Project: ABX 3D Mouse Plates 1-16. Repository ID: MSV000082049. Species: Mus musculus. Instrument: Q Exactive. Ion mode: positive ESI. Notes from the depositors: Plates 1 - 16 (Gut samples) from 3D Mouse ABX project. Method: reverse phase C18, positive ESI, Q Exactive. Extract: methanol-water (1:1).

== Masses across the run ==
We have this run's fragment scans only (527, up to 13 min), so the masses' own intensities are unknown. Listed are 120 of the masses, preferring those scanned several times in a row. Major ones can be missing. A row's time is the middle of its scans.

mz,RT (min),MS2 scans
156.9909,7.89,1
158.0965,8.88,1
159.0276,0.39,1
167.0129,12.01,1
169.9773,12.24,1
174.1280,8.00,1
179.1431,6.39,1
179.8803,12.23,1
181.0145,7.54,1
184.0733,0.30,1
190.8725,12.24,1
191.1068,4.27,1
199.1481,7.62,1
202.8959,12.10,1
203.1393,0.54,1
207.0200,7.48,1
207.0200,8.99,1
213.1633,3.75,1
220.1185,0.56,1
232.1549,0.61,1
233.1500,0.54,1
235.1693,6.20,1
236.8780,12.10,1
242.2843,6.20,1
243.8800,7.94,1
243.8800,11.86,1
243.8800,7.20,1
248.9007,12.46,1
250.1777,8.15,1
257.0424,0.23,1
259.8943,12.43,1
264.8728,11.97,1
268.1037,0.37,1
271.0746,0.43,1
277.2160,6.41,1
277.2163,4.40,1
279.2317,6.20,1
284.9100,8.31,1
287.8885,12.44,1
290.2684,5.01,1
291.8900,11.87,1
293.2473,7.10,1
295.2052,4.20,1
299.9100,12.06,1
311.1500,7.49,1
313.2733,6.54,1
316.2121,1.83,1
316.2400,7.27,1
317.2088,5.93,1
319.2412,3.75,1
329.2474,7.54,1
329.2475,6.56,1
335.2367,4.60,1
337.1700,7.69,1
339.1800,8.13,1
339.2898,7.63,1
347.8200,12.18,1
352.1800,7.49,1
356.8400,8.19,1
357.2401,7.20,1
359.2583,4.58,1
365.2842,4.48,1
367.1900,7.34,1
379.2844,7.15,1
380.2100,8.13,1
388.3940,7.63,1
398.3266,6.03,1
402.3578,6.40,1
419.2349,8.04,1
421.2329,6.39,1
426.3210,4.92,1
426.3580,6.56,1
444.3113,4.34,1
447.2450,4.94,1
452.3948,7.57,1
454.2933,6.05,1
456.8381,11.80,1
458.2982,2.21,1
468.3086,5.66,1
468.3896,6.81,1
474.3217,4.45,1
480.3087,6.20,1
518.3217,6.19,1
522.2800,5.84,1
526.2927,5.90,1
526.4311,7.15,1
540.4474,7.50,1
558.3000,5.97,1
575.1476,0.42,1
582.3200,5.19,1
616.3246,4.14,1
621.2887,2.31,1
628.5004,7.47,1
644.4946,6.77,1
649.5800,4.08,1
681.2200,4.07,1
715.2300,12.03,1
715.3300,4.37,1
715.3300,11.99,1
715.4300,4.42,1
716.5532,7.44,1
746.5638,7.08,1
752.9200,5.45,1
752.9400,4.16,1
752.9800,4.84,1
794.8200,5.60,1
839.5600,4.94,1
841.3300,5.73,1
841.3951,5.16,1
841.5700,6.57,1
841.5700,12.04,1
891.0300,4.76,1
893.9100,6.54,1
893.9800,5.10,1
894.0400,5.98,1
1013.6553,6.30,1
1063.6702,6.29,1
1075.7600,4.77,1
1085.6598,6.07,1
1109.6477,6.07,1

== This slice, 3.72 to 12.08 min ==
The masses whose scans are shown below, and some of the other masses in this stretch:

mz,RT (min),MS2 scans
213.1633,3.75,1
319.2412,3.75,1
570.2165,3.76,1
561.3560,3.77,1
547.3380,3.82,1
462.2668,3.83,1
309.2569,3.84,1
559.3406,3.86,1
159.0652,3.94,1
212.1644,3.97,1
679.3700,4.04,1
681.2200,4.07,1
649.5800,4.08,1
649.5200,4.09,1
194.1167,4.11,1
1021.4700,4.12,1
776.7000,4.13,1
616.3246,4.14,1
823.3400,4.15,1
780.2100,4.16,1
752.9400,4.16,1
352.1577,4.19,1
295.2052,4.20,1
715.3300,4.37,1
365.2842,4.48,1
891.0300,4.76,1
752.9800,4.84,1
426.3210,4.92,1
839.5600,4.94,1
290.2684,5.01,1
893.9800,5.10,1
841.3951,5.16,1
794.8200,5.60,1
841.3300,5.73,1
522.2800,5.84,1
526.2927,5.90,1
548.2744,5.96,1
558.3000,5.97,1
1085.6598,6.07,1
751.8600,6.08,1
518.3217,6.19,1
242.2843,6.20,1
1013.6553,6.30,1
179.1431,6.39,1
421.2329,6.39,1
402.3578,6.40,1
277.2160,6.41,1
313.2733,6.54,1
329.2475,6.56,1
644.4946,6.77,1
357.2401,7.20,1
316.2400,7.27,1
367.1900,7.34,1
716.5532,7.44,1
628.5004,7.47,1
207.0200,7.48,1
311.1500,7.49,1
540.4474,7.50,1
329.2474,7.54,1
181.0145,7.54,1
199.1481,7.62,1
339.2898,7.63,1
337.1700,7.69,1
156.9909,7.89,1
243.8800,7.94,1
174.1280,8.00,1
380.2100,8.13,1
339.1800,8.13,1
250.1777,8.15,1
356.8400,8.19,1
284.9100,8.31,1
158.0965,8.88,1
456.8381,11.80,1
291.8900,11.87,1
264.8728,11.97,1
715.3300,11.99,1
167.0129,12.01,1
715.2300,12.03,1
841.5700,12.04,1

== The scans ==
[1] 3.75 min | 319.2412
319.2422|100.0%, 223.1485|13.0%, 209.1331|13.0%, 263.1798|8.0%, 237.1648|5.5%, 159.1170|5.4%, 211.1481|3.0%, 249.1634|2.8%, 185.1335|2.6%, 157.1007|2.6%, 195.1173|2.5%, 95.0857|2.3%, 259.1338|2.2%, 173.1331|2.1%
Ion formula probably C24H31+. This scan alone may not settle the call. Estimated probability 0.65.
Peak formulas, by exact mass: 95.0857 C7H11+; 157.1007 C12H13+ (loss of C12H18); 159.1170 C12H15+ (loss of C12H16); 173.1331 C13H17+ (loss of C11H14); 185.1335 C14H17+ (loss of C10H14); 195.1173 C15H15+ (loss of C9H16); 209.1331 C16H17+ (loss of C8H14); 211.1481 C16H19+ (loss of C8H12); 223.1485 C17H19+ (loss of C7H12); 237.1648 C18H21+ (loss of C6H10); 249.1634 C19H21+ (loss of C5H10); 263.1798 C20H23+ (loss of C4H8); 319.2422 C24H31+ (precursor)

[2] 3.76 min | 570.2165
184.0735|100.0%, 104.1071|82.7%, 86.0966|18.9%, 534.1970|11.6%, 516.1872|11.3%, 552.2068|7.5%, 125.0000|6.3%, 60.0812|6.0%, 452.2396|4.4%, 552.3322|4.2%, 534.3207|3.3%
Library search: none. Tentative formulas, best first: C30H38NO6P2+, score 0.57; C26H36NO13+, score 0.38. Top candidate: [M+H]+ of C30H37NO6P2. Under C30H38NO6P2+: fragment formulas: 552.2068 C30H36NO5P2+, 534.1970 C30H34NO4P2+, 516.1872 C30H32NO3P2+, 104.1071 C5H14NO+, 86.0966 C5H12N+, 60.0812 C3H10N+. Neutral losses: 2 H2O to 534.1970.

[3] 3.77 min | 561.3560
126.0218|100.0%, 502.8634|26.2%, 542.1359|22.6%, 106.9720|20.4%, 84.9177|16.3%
Ion formula probably C28H53N2O7S+. Estimated probability 0.53.
Peak formulas, by exact mass: 126.0218 C2H8NO3S+
Possible structures for C28H49NO7S [M+NH4]+ (probability): CCC1C(O)C2C3CCC(C(C)CCC(=O)NCCS(=O)(=O)O)C3(C)CC(O)C2C2(C)CCC(O)CC12, p=0.40; none of these, p=0.60

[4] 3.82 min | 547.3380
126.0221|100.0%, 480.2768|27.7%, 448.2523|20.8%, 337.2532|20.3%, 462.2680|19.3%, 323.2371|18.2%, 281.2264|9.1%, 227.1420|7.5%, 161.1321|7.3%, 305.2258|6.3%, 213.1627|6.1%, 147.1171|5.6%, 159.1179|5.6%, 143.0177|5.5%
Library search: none. No confident formula. Fragments with one fitting formula: 161.1321 C12H17+, 147.1171 C11H15+.

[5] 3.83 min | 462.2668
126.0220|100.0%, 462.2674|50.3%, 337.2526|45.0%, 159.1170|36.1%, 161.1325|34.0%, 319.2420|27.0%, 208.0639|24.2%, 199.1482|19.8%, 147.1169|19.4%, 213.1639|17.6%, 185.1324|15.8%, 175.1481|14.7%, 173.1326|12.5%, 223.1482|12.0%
Ion formula probably C26H40NO4S+. May be an in-source fragment. Estimated probability 0.64.
Peak formulas, by exact mass: 126.0220 C2H8NO3S+; 147.1169 C11H15+; 159.1170 C12H15+; 161.1325 C12H17+; 173.1326 C13H17+; 175.1481 C13H19+; 185.1324 C14H17+; 199.1482 C15H19+; 208.0639 C7H14NO4S+; 213.1639 C16H21+; 223.1482 C17H19+; 319.2420 C24H31+; 337.2526 C24H33O+ (loss of C2H7NO3S); 462.2674 C26H40NO4S+ (precursor)

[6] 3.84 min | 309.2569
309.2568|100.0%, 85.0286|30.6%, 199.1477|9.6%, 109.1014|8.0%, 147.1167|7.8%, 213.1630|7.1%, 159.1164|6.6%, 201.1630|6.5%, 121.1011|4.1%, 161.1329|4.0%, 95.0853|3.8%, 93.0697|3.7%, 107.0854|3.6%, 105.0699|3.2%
The ion is C23H33+. May be an in-source fragment. Estimated probability 0.96.
Peak formulas, by exact mass: 93.0697 C7H9+; 95.0853 C7H11+; 105.0699 C8H9+; 107.0854 C8H11+; 109.1014 C8H13+; 121.1011 C9H13+ (loss of C14H20); 147.1167 C11H15+ (loss of C12H18); 159.1164 C12H15+ (loss of C11H18); 161.1329 C12H17+ (loss of C11H16); 199.1477 C15H19+ (loss of C8H14); 201.1630 C15H21+ (loss of C8H12); 213.1630 C16H21+ (loss of C7H12); 309.2568 C23H33+ (precursor)

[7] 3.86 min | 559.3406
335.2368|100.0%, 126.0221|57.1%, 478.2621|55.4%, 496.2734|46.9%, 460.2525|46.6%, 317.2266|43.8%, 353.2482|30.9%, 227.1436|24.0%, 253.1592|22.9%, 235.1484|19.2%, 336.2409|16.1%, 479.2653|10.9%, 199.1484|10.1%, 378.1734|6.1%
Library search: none. Tentative formulas, best first: C28H51N2O7S+, score 0.10.

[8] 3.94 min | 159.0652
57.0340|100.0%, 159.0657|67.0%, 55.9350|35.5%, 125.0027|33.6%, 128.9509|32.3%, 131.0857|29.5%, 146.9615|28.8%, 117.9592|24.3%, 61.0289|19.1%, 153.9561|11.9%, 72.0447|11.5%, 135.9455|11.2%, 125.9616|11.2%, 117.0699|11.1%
Ion formula probably C7H11O4+.

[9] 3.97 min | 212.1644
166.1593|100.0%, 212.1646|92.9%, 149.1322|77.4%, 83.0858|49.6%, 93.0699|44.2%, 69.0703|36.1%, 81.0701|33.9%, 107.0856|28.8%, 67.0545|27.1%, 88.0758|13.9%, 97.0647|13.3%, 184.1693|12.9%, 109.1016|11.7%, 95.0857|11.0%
Level 3: related to the [M+H-H2O]+ ion of Dodecanedioic acid, O=C(O)CCCCCCCCCCC(=O)O, with +HN -O (-0.9840 Da). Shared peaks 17, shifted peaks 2. That gives C12H22NO2+. The formula is firmer than the structure.
Peak formulas, by exact mass: 67.0545 C5H7+ (loss of C7H15NO2); 69.0703 C5H9+ (loss of C7H13NO2); 81.0701 C6H9+ (loss of C6H13NO2); 83.0858 C6H11+ (loss of C6H11NO2); 88.0758 C4H10NO+ (loss of C8H12O); 93.0699 C7H9+ (loss of C5H13NO2); 95.0857 C7H11+ (loss of C5H11NO2); 97.0647 C6H9O+ (loss of C6H13NO); 107.0856 C8H11+ (loss of C4H11NO2); 109.1016 C8H13+ (loss of C4H9NO2); 149.1322 C11H17+ (loss of CH5NO2); 166.1593 C11H20N+ (loss of CH2O2); 212.1646 C12H22NO2+ (precursor)

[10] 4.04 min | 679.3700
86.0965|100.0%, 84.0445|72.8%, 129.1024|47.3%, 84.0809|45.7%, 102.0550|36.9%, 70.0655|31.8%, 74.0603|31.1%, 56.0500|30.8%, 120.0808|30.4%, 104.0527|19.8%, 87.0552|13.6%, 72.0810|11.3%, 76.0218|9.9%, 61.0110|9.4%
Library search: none. No confident formula. Fragments with one fitting formula: 129.1024 C6H13N2O+, 120.0808 C8H10N+, 102.0550 C4H8NO2+, 87.0552 C3H7N2O+, 86.0965 C5H12N+, 84.0809 C5H10N+, 84.0445 C4H6NO+, 74.0603 C3H8NO+, 72.0810 C4H10N+, 70.0655 C4H8N+, 56.0500 C3H6N+.

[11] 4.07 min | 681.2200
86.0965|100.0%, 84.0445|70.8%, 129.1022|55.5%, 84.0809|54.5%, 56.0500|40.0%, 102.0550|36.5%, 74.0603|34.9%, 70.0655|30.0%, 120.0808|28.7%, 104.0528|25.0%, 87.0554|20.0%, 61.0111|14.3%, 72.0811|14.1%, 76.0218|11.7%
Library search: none. No confident formula. Fragments with one fitting formula: 129.1022 C6H13N2O+, 120.0808 C8H10N+, 102.0550 C4H8NO2+, 87.0554 C3H7N2O+, 86.0965 C5H12N+, 84.0809 C5H10N+, 84.0445 C4H6NO+, 74.0603 C3H8NO+, 72.0811 C4H10N+, 70.0655 C4H8N+, 56.0500 C3H6N+.

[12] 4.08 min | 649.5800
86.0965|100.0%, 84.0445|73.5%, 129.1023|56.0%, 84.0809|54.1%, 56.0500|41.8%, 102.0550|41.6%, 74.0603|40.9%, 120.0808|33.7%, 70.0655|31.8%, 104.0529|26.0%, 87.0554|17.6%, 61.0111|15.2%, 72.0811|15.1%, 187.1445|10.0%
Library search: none. No confident formula. Fragments with one fitting formula: 129.1023 C6H13N2O+, 120.0808 C8H10N+, 102.0550 C4H8NO2+, 87.0554 C3H7N2O+, 86.0965 C5H12N+, 84.0809 C5H10N+, 84.0445 C4H6NO+, 74.0603 C3H8NO+, 72.0811 C4H10N+, 70.0655 C4H8N+, 56.0500 C3H6N+.

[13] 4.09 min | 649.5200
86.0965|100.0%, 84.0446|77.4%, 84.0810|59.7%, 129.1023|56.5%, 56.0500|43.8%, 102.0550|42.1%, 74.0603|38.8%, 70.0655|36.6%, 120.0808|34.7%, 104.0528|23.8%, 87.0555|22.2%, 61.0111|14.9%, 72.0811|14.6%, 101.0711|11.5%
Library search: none. No confident formula. Fragments with one fitting formula: 129.1023 C6H13N2O+, 120.0808 C8H10N+, 102.0550 C4H8NO2+, 101.0711 C4H9N2O+, 87.0555 C3H7N2O+, 86.0965 C5H12N+, 84.0810 C5H10N+, 84.0446 C4H6NO+, 74.0603 C3H8NO+, 72.0811 C4H10N+, 70.0655 C4H8N+, 56.0500 C3H6N+.

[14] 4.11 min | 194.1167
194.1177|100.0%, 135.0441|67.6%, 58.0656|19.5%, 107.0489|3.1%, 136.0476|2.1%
[M]+ of C11H16NO2; best candidate, uncertain: (4-carboxyphenyl)methyl-trimethylazanium, C[N+](C)(C)Cc1ccc(C(=O)O)cc1. Estimated probability 0.58.
Peak formulas, by exact mass: 58.0656 C3H8N+ (loss of C8H8O2); 107.0489 C7H7O+ (loss of C4H9NO); 135.0441 C8H7O2+ (loss of C3H9N); 194.1177 C11H16NO2+ (precursor)
Possible structures for C11H16NO2 [M]+ (probability): (4-carboxyphenyl)methyl-trimethylazanium, C[N+](C)(C)Cc1ccc(C(=O)O)cc1, p=0.58; (3-carboxyphenyl)methyl-trimethylazanium, C[N+](C)(C)Cc1cccc(C(=O)O)c1, p=0.06; none of these, p=0.36

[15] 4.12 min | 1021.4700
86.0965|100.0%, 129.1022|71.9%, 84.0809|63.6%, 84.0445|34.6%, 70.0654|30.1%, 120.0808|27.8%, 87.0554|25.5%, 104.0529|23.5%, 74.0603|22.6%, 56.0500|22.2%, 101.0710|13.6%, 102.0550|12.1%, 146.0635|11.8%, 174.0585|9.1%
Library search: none. No confident formula. Fragments with one fitting formula: 129.1022 C6H13N2O+, 120.0808 C8H10N+, 102.0550 C4H8NO2+, 101.0710 C4H9N2O+, 87.0554 C3H7N2O+, 86.0965 C5H12N+, 84.0809 C5H10N+, 84.0445 C4H6NO+, 74.0603 C3H8NO+, 70.0654 C4H8N+, 56.0500 C3H6N+.

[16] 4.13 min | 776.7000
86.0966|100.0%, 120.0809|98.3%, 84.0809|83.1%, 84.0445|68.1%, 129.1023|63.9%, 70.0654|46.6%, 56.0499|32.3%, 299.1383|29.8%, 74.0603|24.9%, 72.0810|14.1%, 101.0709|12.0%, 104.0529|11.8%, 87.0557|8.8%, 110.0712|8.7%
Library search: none. No confident formula. Fragments with one fitting formula: 129.1023 C6H13N2O+, 120.0809 C8H10N+, 110.0712 C5H8N3+, 101.0709 C4H9N2O+, 87.0557 C3H7N2O+, 86.0966 C5H12N+, 84.0809 C5H10N+, 84.0445 C4H6NO+, 74.0603 C3H8NO+, 72.0810 C4H10N+, 70.0654 C4H8N+, 56.0499 C3H6N+.

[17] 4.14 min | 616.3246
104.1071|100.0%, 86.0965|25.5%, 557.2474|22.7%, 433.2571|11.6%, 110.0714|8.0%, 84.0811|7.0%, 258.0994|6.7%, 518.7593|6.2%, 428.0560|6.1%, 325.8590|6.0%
Tentatively the lipid LPC 22:6;O3 (C30H50NO10P, [M+H]+). This scan alone may not settle the call. Estimated probability 0.60.
Peak formulas, by exact mass: 84.0811 C5H10N+; 86.0965 C5H12N+; 104.1071 C5H14NO+; 433.2571 C18H42O9P+ (loss of C12H9NO)

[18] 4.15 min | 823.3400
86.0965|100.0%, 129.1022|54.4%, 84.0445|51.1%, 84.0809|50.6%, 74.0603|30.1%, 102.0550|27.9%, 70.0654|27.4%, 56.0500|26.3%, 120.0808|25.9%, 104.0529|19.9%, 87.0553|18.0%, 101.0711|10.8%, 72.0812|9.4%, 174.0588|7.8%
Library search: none. No confident formula. Fragments with one fitting formula: 129.1022 C6H13N2O+, 120.0808 C8H10N+, 102.0550 C4H8NO2+, 101.0711 C4H9N2O+, 87.0553 C3H7N2O+, 86.0965 C5H12N+, 84.0809 C5H10N+, 84.0445 C4H6NO+, 74.0603 C3H8NO+, 72.0812 C4H10N+, 70.0654 C4H8N+, 56.0500 C3H6N+.

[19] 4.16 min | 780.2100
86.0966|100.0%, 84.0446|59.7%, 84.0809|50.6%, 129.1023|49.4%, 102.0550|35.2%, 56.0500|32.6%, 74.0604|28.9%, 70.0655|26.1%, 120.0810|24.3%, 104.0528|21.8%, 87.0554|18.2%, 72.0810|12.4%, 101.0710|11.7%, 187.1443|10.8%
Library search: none. No confident formula. Fragments with one fitting formula: 129.1023 C6H13N2O+, 120.0810 C8H10N+, 102.0550 C4H8NO2+, 101.0710 C4H9N2O+, 87.0554 C3H7N2O+, 86.0966 C5H12N+, 84.0809 C5H10N+, 84.0446 C4H6NO+, 74.0604 C3H8NO+, 72.0810 C4H10N+, 70.0655 C4H8N+, 56.0500 C3H6N+.

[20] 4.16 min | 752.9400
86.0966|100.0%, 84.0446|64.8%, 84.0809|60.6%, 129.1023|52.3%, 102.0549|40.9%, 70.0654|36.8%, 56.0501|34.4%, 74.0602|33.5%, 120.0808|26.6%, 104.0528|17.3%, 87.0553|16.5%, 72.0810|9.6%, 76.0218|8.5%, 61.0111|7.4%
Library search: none. No confident formula. Fragments with one fitting formula: 129.1023 C6H13N2O+, 120.0808 C8H10N+, 102.0549 C4H8NO2+, 87.0553 C3H7N2O+, 86.0966 C5H12N+, 84.0809 C5H10N+, 84.0446 C4H6NO+, 74.0602 C3H8NO+, 72.0810 C4H10N+, 70.0654 C4H8N+, 56.0501 C3H6N+.

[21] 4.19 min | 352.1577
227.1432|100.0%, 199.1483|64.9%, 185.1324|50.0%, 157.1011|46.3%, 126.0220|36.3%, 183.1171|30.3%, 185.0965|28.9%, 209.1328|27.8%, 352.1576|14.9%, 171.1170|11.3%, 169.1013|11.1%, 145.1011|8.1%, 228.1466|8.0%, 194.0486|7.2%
Ion formula probably C18H26NO4S+. Estimated probability 0.64.
Peak formulas, by exact mass: 126.0220 C2H8NO3S+; 145.1011 C11H13+; 157.1011 C12H13+ (loss of C6H13NO4S); 169.1013 C13H13+ (loss of C5H13NO4S); 171.1170 C13H15+ (loss of C5H11NO4S); 183.1171 C14H15+ (loss of C4H11NO4S); 185.0965 C13H13O+ (loss of C5H13NO3S); 185.1324 C14H17+ (loss of C4H9NO4S); 194.0486 C6H12NO4S+ (loss of C12H14); 199.1483 C15H19+ (loss of C3H7NO4S); 209.1328 C16H17+; 227.1432 C16H19O+ (loss of C2H7NO3S); 352.1576 C18H26NO4S+ (precursor)

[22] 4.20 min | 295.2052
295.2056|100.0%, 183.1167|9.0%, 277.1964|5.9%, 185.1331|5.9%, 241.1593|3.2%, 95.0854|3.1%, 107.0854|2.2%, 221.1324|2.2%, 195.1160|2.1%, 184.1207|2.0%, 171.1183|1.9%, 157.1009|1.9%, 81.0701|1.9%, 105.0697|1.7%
Ion formula probably C21H27O+. Estimated probability 0.89.
Peak formulas, by exact mass: 81.0701 C6H9+; 95.0854 C7H11+; 105.0697 C8H9+ (loss of C13H18O); 107.0854 C8H11+ (loss of C13H16O); 157.1009 C12H13+ (loss of C9H14O); 183.1167 C14H15+ (loss of C7H12O); 185.1331 C14H17+ (loss of C7H10O); 221.1324 C17H17+ (loss of C4H10O); 241.1593 C17H21O+ (loss of C4H6); 277.1964 C21H25+ (loss of H2O); 295.2056 C21H27O+ (precursor)

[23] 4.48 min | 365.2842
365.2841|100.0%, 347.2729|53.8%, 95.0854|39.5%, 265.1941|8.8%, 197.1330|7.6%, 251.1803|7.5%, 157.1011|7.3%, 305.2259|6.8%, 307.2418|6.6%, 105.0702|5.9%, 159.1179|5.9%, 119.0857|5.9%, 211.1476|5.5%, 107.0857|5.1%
Ion formula probably C26H37O+. Estimated probability 0.88.
Peak formulas, by exact mass: 95.0854 C7H11+; 105.0702 C8H9+; 107.0857 C8H11+; 119.0857 C9H11+; 157.1011 C12H13+; 159.1179 C12H15+; 197.1330 C15H17+ (loss of C11H20O); 211.1476 C16H19+ (loss of C10H18O); 251.1803 C19H23+ (loss of C7H14O); 305.2259 C23H29+ (loss of C3H8O); 307.2418 C23H31+ (loss of C3H6O); 347.2729 C26H35+ (loss of H2O); 365.2841 C26H37O+ (precursor)

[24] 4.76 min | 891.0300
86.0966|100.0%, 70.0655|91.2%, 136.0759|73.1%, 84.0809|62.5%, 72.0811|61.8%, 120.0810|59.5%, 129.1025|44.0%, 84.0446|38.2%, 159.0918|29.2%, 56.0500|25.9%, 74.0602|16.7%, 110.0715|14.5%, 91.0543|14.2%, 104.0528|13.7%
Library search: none. No confident formula. Fragments with one fitting formula: 159.0918 C10H11N2+, 136.0759 C8H10NO+, 129.1025 C6H13N2O+, 120.0810 C8H10N+, 110.0715 C5H8N3+, 91.0543 C7H7+, 86.0966 C5H12N+, 84.0809 C5H10N+, 84.0446 C4H6NO+, 74.0602 C3H8NO+, 72.0811 C4H10N+, 70.0655 C4H8N+, 56.0500 C3H6N+.

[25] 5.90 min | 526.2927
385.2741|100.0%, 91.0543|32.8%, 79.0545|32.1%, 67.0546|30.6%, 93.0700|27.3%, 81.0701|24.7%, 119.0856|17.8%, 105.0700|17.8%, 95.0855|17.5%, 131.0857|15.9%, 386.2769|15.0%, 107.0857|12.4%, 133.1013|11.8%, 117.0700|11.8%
LPE 22:6, C27H44NO7P, [M+H]+; lysophosphatidylethanolamine by its class-specific fragments.
Peak formulas, by exact mass: 67.0546 C5H7+; 79.0545 C6H7+; 81.0701 C6H9+; 91.0543 C7H7+; 93.0700 C7H9+; 95.0855 C7H11+; 105.0700 C8H9+; 107.0857 C8H11+; 117.0700 C9H9+; 119.0856 C9H11+; 131.0857 C10H11+; 133.1013 C10H13+; 385.2741 C25H37O3+ (loss of C2H8NO4P)

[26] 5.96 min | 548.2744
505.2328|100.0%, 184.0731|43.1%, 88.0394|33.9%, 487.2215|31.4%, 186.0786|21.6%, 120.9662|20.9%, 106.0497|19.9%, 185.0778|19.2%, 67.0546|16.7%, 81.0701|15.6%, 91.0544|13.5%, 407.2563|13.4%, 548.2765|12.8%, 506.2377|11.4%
Comes out with scan 25, and the two masses fit one molecule, C27H44NO7P, as [M+H]+ there and [M+Na]+ here. The ion is then C27H44NNaO7P+.
Peak formulas, by exact mass: 67.0546 C5H7+; 81.0701 C6H9+; 88.0394 C3H6NO2+; 91.0544 C7H7+; 106.0497 C3H8NO3+; 487.2215 C25H37NaO6P+ (loss of C2H7NO); 505.2328 C25H39NaO7P+ (loss of C2H5N); 548.2765 C27H44NNaO7P+ (precursor)

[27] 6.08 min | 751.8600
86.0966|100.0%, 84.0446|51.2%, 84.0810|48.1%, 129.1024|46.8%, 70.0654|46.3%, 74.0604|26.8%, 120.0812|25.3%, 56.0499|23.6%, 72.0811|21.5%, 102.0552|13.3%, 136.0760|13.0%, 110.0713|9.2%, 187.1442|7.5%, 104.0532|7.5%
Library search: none. No confident formula. Fragments with one fitting formula: 136.0760 C8H10NO+, 129.1024 C6H13N2O+, 120.0812 C8H10N+, 110.0713 C5H8N3+, 102.0552 C4H8NO2+, 86.0966 C5H12N+, 84.0810 C5H10N+, 84.0446 C4H6NO+, 74.0604 C3H8NO+, 72.0811 C4H10N+, 70.0654 C4H8N+, 56.0499 C3H6N+.

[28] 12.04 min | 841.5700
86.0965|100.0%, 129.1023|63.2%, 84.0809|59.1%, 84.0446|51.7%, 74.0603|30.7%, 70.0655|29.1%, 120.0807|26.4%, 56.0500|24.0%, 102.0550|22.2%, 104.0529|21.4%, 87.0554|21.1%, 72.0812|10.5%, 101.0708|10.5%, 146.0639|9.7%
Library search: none. No confident formula. Fragments with one fitting formula: 129.1023 C6H13N2O+, 120.0807 C8H10N+, 102.0550 C4H8NO2+, 101.0708 C4H9N2O+, 87.0554 C3H7N2O+, 86.0965 C5H12N+, 84.0809 C5H10N+, 84.0446 C4H6NO+, 74.0603 C3H8NO+, 72.0812 C4H10N+, 70.0655 C4H8N+, 56.0500 C3H6N+.

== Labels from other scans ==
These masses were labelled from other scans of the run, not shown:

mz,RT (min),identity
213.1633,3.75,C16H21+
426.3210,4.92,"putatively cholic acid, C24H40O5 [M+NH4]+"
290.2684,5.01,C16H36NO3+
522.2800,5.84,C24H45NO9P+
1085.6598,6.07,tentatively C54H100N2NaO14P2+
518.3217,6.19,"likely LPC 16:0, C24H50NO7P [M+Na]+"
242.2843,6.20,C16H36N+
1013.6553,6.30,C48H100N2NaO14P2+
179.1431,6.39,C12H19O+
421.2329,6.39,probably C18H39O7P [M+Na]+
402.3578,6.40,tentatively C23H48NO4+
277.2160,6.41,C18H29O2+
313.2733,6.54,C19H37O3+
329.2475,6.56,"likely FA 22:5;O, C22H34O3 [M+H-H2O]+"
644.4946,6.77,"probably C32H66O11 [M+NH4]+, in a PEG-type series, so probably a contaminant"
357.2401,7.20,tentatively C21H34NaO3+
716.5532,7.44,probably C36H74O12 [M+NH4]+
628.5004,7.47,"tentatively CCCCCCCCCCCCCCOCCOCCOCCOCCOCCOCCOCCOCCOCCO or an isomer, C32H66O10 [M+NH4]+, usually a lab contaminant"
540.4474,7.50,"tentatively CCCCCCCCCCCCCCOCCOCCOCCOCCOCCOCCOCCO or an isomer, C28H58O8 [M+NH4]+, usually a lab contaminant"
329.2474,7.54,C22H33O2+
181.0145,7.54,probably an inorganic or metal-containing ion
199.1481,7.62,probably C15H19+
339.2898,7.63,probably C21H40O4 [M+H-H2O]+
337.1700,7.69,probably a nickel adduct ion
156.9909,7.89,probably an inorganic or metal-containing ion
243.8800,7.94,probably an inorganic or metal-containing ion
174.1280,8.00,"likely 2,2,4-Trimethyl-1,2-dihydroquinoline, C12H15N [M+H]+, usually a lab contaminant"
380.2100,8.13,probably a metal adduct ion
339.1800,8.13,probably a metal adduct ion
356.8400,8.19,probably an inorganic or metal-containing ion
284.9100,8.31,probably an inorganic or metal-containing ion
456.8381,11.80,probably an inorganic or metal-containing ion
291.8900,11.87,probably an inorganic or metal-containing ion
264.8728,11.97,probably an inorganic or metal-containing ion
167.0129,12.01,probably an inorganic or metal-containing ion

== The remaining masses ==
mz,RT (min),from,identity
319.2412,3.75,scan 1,tentatively C24H31+
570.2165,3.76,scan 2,unknown
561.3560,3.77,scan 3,tentatively C28H53N2O7S+
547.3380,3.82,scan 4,unknown
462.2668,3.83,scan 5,tentatively C26H40NO4S+
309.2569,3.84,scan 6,probably C23H33+
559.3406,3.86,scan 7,unknown
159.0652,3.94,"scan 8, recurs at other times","tentatively C7H11O4+ (perhaps background, or a peak's tail)"
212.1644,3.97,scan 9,C12H22NO2+
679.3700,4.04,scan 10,unknown
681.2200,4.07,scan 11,unknown
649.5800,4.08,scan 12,unknown
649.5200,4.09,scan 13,unknown
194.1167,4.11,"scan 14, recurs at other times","tentatively (4-carboxyphenyl)methyl-trimethylazanium, C11H16NO2 [M]+, usually a lab contaminant (perhaps background, or a peak's tail)"
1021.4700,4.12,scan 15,unknown
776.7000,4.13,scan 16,unknown
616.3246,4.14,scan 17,"tentatively LPC 22:6;O3, C30H50NO10P [M+H]+"
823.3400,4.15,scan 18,unknown
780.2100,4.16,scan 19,unknown
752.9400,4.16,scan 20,unknown
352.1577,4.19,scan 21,tentatively C18H26NO4S+
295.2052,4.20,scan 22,tentatively C21H27O+
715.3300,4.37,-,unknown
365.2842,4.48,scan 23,tentatively C26H37O+
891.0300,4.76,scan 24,unknown
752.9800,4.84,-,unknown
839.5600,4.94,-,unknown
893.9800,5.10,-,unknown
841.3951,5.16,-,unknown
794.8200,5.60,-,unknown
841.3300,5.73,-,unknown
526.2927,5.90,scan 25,"LPE 22:6, C27H44NO7P [M+H]+"
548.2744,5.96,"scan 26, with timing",probably [M+Na]+ of the molecule that gives 526.2927 (LPE 22:6)
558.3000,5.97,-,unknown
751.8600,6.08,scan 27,unknown
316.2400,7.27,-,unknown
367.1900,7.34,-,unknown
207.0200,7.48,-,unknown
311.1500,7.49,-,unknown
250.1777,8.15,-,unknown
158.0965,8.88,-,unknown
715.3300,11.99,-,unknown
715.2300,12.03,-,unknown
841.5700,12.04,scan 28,unknown

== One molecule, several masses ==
- At 5.90 min, 2 masses probably come from one molecule, LPE 22:6 (C27H44NO7P): 526.2927 [M+H]+ and 548.2744 [M+Na]+.